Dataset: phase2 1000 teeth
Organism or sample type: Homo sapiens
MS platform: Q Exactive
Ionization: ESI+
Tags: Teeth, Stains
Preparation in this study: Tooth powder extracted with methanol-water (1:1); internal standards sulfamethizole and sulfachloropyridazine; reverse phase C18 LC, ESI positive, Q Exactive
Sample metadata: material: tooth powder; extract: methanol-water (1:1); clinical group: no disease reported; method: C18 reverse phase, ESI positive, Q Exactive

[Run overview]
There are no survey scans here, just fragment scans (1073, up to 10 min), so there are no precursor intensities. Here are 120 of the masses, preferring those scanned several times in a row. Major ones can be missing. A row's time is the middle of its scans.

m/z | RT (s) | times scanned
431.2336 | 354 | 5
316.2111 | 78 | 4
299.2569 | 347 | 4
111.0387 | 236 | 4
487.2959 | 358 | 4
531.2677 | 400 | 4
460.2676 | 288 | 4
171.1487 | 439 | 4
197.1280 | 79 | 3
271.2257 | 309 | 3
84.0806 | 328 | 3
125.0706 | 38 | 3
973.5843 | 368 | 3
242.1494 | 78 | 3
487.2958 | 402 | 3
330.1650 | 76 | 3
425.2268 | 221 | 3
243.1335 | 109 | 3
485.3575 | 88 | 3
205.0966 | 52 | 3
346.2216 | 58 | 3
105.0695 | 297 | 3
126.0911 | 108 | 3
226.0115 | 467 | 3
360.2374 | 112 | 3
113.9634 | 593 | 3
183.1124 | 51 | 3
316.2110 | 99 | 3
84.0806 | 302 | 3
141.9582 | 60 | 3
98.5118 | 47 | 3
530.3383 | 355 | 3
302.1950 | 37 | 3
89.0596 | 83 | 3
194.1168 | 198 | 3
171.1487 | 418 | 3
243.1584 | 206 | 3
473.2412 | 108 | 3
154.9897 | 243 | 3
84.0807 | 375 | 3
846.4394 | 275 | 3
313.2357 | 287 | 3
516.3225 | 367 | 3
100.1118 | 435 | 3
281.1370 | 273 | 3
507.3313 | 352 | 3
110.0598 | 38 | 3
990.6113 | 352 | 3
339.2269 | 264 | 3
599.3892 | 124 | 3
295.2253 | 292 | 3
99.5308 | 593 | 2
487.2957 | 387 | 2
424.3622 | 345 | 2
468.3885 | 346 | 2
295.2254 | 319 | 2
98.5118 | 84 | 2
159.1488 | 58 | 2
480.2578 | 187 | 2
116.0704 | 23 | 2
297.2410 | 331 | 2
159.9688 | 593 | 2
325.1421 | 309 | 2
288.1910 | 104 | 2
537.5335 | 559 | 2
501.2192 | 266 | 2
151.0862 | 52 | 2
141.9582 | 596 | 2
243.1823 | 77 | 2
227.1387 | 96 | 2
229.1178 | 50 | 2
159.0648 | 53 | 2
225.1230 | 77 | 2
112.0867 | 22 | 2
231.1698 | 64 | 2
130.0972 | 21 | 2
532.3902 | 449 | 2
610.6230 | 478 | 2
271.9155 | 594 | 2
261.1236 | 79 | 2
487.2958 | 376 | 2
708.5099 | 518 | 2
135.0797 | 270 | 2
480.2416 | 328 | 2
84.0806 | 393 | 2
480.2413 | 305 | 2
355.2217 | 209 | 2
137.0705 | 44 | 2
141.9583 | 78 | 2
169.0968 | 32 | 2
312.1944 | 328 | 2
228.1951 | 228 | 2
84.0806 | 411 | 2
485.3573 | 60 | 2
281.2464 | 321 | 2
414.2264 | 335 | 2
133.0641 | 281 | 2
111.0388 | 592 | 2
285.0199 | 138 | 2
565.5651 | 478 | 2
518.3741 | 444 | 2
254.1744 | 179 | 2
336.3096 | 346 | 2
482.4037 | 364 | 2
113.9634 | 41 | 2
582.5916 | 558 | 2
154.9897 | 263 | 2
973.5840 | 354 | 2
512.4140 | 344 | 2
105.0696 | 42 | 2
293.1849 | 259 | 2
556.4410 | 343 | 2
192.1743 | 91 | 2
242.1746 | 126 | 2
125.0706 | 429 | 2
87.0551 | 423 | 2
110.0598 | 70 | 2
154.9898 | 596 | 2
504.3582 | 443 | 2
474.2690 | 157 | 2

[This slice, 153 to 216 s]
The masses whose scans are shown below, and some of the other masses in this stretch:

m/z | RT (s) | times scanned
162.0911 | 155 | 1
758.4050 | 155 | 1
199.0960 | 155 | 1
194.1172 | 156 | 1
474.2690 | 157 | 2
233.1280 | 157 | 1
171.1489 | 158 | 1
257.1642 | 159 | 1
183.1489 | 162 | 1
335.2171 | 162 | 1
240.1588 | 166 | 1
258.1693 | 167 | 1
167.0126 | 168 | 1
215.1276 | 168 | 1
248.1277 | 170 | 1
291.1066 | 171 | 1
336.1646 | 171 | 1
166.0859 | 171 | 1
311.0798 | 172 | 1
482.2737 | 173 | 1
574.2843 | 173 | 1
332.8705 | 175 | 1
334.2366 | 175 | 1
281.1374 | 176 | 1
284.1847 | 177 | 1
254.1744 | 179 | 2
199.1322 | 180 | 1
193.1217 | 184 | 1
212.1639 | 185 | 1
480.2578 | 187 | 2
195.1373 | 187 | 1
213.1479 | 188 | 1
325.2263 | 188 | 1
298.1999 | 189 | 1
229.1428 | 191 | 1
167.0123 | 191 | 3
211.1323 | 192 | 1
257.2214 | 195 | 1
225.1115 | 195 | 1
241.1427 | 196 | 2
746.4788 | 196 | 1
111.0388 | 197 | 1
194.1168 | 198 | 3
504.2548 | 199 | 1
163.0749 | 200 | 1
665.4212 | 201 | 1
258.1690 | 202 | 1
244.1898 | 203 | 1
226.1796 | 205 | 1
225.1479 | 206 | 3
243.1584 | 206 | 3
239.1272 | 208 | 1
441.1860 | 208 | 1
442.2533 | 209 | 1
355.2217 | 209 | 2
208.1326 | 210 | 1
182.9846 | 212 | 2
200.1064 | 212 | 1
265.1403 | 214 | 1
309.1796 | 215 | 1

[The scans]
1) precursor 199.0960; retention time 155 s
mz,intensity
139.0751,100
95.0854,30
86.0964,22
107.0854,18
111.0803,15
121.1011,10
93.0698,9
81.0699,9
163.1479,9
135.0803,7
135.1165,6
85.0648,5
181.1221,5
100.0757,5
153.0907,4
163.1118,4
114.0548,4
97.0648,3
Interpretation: Neutral losses: C2H4O2 to 139.0751. Low-mass fragments fit 135.0803 C9H11O+, 121.1011 C9H13+, 111.0803 C7H11O+, 107.0854 C8H11+, 95.0854 C7H11+, 93.0698 C7H9+, 85.0648 C5H9O+, 81.0699 C6H9+.

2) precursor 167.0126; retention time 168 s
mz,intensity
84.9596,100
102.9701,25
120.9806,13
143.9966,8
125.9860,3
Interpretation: Reads as inorganic or metal-containing ion. Estimated probability 0.80.

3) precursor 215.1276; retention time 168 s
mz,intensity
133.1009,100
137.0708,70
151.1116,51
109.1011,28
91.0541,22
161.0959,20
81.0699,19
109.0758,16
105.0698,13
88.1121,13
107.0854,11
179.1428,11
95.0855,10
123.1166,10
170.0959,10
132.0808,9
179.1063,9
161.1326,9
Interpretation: Neutral losses: 3 H2O to 161.0959, CH2O2 + H2O to 151.1116. Low-mass fragments fit 170.0959 C12H12N+, 161.1326 C12H17+, 151.1116 C10H15O+, 132.0808 C9H10N+, 123.1166 C9H15+, 109.1011 C8H13+, 109.0758 C6H9N2+, 107.0854 C8H11+, 95.0855 C7H11+, 81.0699 C6H9+.

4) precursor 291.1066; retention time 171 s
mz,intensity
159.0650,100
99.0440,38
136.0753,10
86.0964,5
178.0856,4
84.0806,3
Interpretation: Likely formula C12H18O8 ([M+H]+, ion C12H19O8+). Estimated probability 0.92.
Fragment ions:
159.0650 C7H11O4+
99.0440 C5H7O2+

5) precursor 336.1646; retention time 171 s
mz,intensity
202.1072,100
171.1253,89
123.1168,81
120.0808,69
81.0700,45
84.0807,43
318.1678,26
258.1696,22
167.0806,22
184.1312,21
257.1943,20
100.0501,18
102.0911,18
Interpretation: Ion formula probably C14H26NO8+. This scan alone may not settle the call. Estimated probability 0.81.
Fragment ions:
258.1696 C13H24NO4+
202.1072 C9H16NO4+
123.1168 C9H15+
81.0700 C6H9+

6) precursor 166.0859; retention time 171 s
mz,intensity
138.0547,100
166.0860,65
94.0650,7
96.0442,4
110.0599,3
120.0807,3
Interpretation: [M+H]+ of C9H11NO2; best candidate, uncertain: benzocaine, CCOC(=O)c1ccc(N)cc1. Estimated probability 0.67.
Fragment ions:
166.0860 precursor
138.0547 C7H8NO2+
94.0650 C6H8N+
Structure candidates for C9H11NO2 [M+H]+, most likely first:
0.67 benzocaine, CCOC(=O)c1ccc(N)cc1
0.10 Ethyl 3-aminobenzoate, CCOC(=O)c1cccc(N)c1
0.23 not listed

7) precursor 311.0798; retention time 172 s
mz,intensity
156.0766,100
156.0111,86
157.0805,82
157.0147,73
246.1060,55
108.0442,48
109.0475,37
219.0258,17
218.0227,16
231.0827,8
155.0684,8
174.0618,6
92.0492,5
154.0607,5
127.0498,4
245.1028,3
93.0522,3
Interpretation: [M+H]+ of C12H14N4O4S, probably Sulfadimethoxine, COc1cc(NS(=O)(=O)c2ccc(N)cc2)nc(OC)n1. Estimated probability 0.71.
Fragment ions:
218.0227 C6H8N3O4S+ from *S(=O)(=O)Nc1cc(OC)nc(OC)n1
156.0766 C6H10N3O2+ from *Nc1cc(OC)nc(OC)n1
156.0111 C6H6NO2S+ from *S(=O)(=O)c1ccc(N)cc1
154.0607 C6H8N3O2+ from *Nc1cc(OC)nc(OC)n1
108.0442 C6H6NO+
92.0492 C6H6N+ from *c1ccc(N)cc1
Structure candidates for C12H14N4O4S [M+H]+, most likely first:
0.71 Sulfadimethoxine, COc1cc(NS(=O)(=O)c2ccc(N)cc2)nc(OC)n1
0.17 sulphamoprine, COc1cc(OC)nc(NS(=O)(=O)c2ccc(N)cc2)n1
0.06 Sulfadoxine, COc1ncnc(NS(=O)(=O)c2ccc(N)cc2)c1OC
0.06 not listed

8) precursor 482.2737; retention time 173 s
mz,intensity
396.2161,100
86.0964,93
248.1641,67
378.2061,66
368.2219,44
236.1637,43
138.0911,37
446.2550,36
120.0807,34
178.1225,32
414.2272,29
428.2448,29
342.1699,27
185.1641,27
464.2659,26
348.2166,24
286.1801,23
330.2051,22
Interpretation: Low-mass fragments fit 138.0911 C8H12NO+, 120.0807 C8H10N+, 86.0964 C5H12N+. Often a marker: 120.0807 (phenylalanine immonium), 86.0964 (leucine or isoleucine immonium); isomers are possible.

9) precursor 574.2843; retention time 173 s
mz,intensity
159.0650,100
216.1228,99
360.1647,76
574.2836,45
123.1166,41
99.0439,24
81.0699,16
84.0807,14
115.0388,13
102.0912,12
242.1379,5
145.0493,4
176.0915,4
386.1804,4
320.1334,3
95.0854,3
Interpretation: Ion formula probably C27H44NO12+. Estimated probability 0.78.
Fragment ions:
574.2836 precursor
360.1647 C16H26NO8+
242.1379 C12H20NO4+
216.1228 C10H18NO4+
176.0915 C7H14NO4+
159.0650 C7H11O4+
145.0493 C6H9O4+
123.1166 C9H15+
115.0388 C5H7O3+
102.0912 C5H12NO+
99.0439 C5H7O2+
84.0807 C5H10N+
81.0699 C6H9+

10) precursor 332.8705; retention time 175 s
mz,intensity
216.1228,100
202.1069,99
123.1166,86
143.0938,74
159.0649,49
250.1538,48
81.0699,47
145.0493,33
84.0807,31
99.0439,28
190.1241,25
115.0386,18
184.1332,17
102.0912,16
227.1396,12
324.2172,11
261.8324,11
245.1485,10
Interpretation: Low-mass fragments fit 123.1166 C9H15+, 115.0386 C5H7O3+, 102.0912 C5H12NO+, 99.0439 C5H7O2+, 84.0807 C5H10N+, 81.0699 C6H9+. Often a marker: 84.0807 (lysine or pipecolate immonium); isomers are possible.

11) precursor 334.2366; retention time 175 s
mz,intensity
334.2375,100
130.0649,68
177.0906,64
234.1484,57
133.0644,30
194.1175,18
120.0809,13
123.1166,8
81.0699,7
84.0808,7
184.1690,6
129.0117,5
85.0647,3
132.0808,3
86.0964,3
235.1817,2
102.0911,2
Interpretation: Likely formula C20H31NO3 ([M+H]+, ion C20H32NO3+). Estimated probability 0.87. Likely class: Benzene and substituted derivatives.
Fragment ions:
334.2375 precursor
234.1484 C14H20NO2+
194.1175 C11H16NO2+
184.1690 C11H22NO+
177.0906 C11H13O2+
133.0644 C9H9O+
132.0808 C9H10N+
130.0649 C9H8N+
123.1166 C9H15+
120.0809 C8H10N+
86.0964 C5H12N+
85.0647 C5H9O+
84.0808 C5H10N+
81.0699 C6H9+

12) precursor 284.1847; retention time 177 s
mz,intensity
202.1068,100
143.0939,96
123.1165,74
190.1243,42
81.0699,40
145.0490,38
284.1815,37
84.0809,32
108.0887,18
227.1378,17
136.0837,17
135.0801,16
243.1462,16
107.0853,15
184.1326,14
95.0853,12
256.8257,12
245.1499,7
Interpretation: Ion formula probably C15H26NO4+. Estimated probability 0.81.
Fragment ions:
202.1068 C9H16NO4+
184.1326 C10H18NO2+
145.0490 C6H9O4+
135.0801 C9H11O+
123.1165 C9H15+
107.0853 C8H11+
95.0853 C7H11+
84.0809 C5H10N+
81.0699 C6H9+

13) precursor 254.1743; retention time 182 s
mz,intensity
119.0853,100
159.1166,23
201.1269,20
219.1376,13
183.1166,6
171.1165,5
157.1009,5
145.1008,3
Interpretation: Likely formula C14H20O3 ([M+NH4]+, ion C14H24NO3+). Estimated probability 0.96.
Fragment ions:
219.1376 C14H19O2+
201.1269 C14H17O+
183.1166 C14H15+
171.1165 C13H15+
159.1166 C12H15+
157.1009 C12H13+
119.0853 C9H11+

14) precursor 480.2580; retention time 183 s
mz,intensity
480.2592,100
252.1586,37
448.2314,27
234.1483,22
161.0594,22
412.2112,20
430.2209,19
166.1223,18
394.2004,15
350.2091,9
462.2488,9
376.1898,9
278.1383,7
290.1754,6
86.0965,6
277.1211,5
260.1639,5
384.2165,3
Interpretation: The ion is C25H38NO8+. Estimated probability 0.99.
Fragment ions:
480.2592 precursor
462.2488 C25H36NO7+
448.2314 C24H34NO7+
430.2209 C24H32NO6+
412.2112 C24H30NO5+
394.2004 C24H28NO4+
384.2165 C23H30NO4+
376.1898 C24H26NO3+
350.2091 C23H28NO2+
290.1754 C17H24NO3+
278.1383 C15H20NO4+
260.1639 C16H22NO2+
252.1586 C14H22NO3+
234.1483 C14H20NO2+
166.1223 C10H16NO+
161.0594 C10H9O2+
86.0965 C5H12N+

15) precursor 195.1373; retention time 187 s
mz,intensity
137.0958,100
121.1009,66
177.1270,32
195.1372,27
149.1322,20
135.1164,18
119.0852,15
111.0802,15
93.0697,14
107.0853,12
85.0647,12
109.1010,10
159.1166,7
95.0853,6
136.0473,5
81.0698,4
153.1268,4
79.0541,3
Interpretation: The ion is C12H19O2+. Estimated probability 1.00.
Fragment ions:
195.1372 precursor
177.1270 C12H17O+
159.1166 C12H15+
149.1322 C11H17+
137.0958 C9H13O+
135.1164 C10H15+
121.1009 C9H13+
119.0852 C9H11+
111.0802 C7H11O+
109.1010 C8H13+
107.0853 C8H11+
95.0853 C7H11+
93.0697 C7H9+
85.0647 C5H9O+
81.0698 C6H9+

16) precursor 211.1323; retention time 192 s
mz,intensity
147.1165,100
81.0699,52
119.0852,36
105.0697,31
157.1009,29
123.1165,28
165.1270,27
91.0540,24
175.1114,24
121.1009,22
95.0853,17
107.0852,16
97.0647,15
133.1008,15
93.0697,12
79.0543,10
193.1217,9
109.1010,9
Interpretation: Tentatively the lipid FA 12:2;O2 (C12H20O4, [M+H-H2O]+). Estimated probability 0.58.
Fragment ions:
193.1217 C12H17O2+
175.1114 C12H15O+
165.1270 C11H17O+
157.1009 C12H13+
147.1165 C11H15+
133.1008 C10H13+
123.1165 C9H15+
121.1009 C9H13+
119.0852 C9H11+
109.1010 C8H13+
107.0852 C8H11+
105.0697 C8H9+
97.0647 C6H9O+
95.0853 C7H11+
93.0697 C7H9+
91.0540 C7H7+
81.0699 C6H9+
79.0543 C6H7+

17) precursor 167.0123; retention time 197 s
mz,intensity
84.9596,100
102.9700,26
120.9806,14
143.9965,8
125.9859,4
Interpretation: Reads as inorganic or metal-containing ion. Estimated probability 0.80.

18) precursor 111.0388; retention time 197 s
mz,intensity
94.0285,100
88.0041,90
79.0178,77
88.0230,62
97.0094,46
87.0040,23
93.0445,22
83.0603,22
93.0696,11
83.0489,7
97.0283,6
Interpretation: Unassigned.

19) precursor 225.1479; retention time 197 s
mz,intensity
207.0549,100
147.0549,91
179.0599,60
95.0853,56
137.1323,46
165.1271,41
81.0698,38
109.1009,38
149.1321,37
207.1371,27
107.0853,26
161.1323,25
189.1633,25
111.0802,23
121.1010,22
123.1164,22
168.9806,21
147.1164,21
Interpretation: Likely formula C13H20O3 ([M+H]+, ion C13H21O3+). Estimated probability 0.75.
Fragment ions:
207.1371 C13H19O2+
165.1271 C11H17O+
161.1323 C12H17+
149.1321 C11H17+
147.1164 C11H15+
137.1323 C10H17+
123.1164 C9H15+
121.1010 C9H13+
111.0802 C7H11O+
109.1009 C8H13+
107.0853 C8H11+
95.0853 C7H11+
81.0698 C6H9+

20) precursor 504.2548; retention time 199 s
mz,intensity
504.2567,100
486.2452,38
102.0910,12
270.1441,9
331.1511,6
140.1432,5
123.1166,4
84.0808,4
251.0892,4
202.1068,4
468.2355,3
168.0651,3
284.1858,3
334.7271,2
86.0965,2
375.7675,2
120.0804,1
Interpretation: Ion formula probably C25H39NNaO8+. Estimated probability 0.61.
Fragment ions:
504.2567 precursor
486.2452 C25H37NNaO7+
331.1511 C17H24NaO5+
284.1858 C15H26NO4+
251.0892 C11H16NaO5+
202.1068 C9H16NO4+
168.0651 C8H10NO3+
140.1432 C9H18N+
123.1166 C9H15+
102.0910 C5H12NO+
86.0965 C5H12N+
84.0808 C5H10N+

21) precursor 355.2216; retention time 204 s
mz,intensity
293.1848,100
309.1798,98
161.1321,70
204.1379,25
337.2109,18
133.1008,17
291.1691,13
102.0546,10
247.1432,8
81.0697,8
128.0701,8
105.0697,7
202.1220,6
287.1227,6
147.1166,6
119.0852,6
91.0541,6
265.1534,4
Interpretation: Likely formula C18H30N2O5 ([M+H]+, ion C18H31N2O5+). Estimated probability 0.93.
Fragment ions:
337.2109 C18H29N2O4+
309.1798 C16H25N2O4+
293.1848 C16H25N2O3+
291.1691 C16H23N2O3+
265.1534 C14H21N2O3+
204.1379 C13H18NO+
161.1321 C12H17+
147.1166 C11H15+
133.1008 C10H13+
128.0701 C6H10NO2+
119.0852 C9H11+
105.0697 C8H9+
102.0546 C4H8NO2+
91.0541 C7H7+
81.0697 C6H9+

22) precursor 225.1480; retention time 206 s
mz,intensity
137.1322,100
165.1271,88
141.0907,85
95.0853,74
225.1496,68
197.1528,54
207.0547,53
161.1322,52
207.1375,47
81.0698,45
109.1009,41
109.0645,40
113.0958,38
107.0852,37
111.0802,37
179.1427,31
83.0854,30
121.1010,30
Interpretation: The ion is C13H21O3+. Estimated probability 0.99.
Fragment ions:
225.1496 precursor
207.1375 C13H19O2+
197.1528 C12H21O2+
179.1427 C12H19O+
165.1271 C11H17O+
161.1322 C12H17+
141.0907 C8H13O2+
137.1322 C10H17+
121.1010 C9H13+
113.0958 C7H13O+
111.0802 C7H11O+
109.1009 C8H13+
109.0645 C7H9O+
107.0852 C8H11+
95.0853 C7H11+
83.0854 C6H11+
81.0698 C6H9+

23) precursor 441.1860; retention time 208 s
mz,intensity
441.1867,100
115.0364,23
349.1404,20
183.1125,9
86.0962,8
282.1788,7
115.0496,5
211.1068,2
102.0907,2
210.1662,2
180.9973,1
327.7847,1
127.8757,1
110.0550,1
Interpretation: Low-mass fragments fit 115.0496 C4H7N2O2+, 86.0962 C5H12N+. Often a marker: 86.0962 (leucine or isoleucine immonium); isomers are possible. Candidate ion formulas, none certain: C19H26N6NaO5+, score 0.44.

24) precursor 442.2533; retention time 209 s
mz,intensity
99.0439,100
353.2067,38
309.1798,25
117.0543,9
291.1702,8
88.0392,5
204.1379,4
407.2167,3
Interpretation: Likely formula C21H32N2O7 ([M+NH4]+, ion C21H36N3O7+). Estimated probability 0.97.
Fragment ions:
353.2067 C18H29N2O5+
309.1798 C16H25N2O4+
291.1702 C16H23N2O3+
204.1379 C13H18NO+
117.0543 C5H9O3+
99.0439 C5H7O2+
88.0392 C3H6NO2+

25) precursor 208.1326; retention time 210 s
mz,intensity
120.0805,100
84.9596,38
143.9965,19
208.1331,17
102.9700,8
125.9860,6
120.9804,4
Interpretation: Ion formula probably C12H18NO2+. Estimated probability 0.81.
Fragment ions:
208.1331 precursor
120.0805 C8H10N+

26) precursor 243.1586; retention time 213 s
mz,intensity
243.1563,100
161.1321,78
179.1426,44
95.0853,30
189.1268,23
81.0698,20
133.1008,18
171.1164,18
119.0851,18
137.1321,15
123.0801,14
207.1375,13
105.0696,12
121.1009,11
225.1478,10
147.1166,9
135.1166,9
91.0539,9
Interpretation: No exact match. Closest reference: Dodecanedioic acid, O=C(O)CCCCCCCCCCC(=O)O ([M+H]+ 231.1591), shifted by +12.0000 (+C). (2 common, 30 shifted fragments) Likely C13H22O4, observed as [M+H]+. The scaffold is a hypothesis.
Fragment ions:
243.1563 precursor
225.1478 C13H21O3+
207.1375 C13H19O2+
189.1268 C13H17O+
179.1426 C12H19O+
171.1164 C13H15+
161.1321 C12H17+
147.1166 C11H15+
137.1321 C10H17+
135.1166 C10H15+
133.1008 C10H13+
123.0801 C8H11O+
121.1009 C9H13+
119.0851 C9H11+
105.0696 C8H9+
95.0853 C7H11+
91.0539 C7H7+
81.0698 C6H9+

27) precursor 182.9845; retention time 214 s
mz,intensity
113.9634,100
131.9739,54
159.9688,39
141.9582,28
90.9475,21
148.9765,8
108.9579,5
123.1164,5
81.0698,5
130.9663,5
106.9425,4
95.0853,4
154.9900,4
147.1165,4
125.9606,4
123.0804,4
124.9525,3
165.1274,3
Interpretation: Reads as inorganic or metal-containing ion. Estimated probability 0.80.

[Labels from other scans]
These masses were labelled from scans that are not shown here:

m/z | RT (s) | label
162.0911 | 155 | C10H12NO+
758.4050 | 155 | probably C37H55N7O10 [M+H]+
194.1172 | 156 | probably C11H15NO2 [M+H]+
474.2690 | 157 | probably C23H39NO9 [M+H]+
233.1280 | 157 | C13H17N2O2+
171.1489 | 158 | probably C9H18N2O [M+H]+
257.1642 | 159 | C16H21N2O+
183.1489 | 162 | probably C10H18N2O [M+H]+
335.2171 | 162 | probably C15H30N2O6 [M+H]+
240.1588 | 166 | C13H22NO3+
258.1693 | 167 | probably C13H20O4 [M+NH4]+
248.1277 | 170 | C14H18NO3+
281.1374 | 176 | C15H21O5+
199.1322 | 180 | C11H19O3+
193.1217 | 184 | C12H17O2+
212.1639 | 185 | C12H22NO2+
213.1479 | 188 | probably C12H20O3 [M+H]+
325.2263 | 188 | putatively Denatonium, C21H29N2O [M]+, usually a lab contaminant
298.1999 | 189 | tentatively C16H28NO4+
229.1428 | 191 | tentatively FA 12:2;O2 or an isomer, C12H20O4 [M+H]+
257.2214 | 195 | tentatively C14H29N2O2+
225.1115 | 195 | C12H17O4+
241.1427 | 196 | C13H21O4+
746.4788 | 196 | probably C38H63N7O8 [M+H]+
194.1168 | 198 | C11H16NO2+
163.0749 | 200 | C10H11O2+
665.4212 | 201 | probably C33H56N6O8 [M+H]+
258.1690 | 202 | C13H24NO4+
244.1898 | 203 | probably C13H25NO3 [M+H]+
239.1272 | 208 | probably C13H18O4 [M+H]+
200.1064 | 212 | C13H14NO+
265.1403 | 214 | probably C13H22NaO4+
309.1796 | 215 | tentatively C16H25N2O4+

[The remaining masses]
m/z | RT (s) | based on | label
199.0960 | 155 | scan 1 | not assigned
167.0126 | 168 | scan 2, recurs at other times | probably an inorganic or metal-containing ion (perhaps background, or a peak's tail)
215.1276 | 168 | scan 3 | not assigned
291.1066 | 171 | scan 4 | probably C12H18O8 [M+H]+
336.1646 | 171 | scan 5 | tentatively C14H26NO8+
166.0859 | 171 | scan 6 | tentatively benzocaine, C9H11NO2 [M+H]+
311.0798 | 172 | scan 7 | likely Sulfadimethoxine, C12H14N4O4S [M+H]+, often an added standard
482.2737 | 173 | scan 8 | not assigned
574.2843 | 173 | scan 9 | tentatively C27H44NO12+
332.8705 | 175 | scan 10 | not assigned
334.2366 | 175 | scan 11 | probably C20H31NO3 [M+H]+
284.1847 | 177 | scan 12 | tentatively C15H26NO4+
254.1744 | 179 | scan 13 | probably C14H20O3 [M+NH4]+
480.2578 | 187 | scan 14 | C25H38NO8+
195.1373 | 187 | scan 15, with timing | probably [M+H-H2O]+ of the molecule that gives 213.1479 (C12H20O3)
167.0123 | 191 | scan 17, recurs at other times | probably an inorganic or metal-containing ion (perhaps background, or a peak's tail)
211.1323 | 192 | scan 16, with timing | probably [M+H-H2O]+ of the molecule that gives 229.1428 (tentatively FA 12:2;O2 or an isomer)
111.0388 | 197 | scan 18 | not assigned
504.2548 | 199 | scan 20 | tentatively C25H39NNaO8+
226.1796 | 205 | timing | probably [M+H-H2O]+ of the molecule that gives 244.1898 (C13H25NO3)
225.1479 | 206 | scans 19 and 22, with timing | probably [M+H-H2O]+ of the molecule that gives 243.1584 (C13H22O4)
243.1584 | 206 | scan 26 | probably C13H22O4 [M+H]+
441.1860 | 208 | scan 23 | not assigned
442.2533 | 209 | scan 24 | probably C21H32N2O7 [M+NH4]+
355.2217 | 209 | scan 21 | probably C18H30N2O5 [M+H]+
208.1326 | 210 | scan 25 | tentatively C12H18NO2+
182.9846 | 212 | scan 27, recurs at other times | probably an inorganic or metal-containing ion (perhaps background, or a peak's tail)

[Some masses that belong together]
- At 188 s, 2 masses probably come from one molecule, C12H20O3: 213.1479 [M+H]+ and 195.1373 [M+H-H2O]+.
- At 191 s, 2 masses probably come from one molecule, tentatively FA 12:2;O2 or an isomer (C12H20O4): 229.1428 [M+H]+ and 211.1323 [M+H-H2O]+.
- At 203 s, 2 masses probably come from one molecule, C13H25NO3: 244.1898 [M+H]+ and 226.1796 [M+H-H2O]+.
- At 206 s, 2 masses probably come from one molecule, C13H22O4: 243.1584 [M+H]+ and 225.1479 [M+H-H2O]+.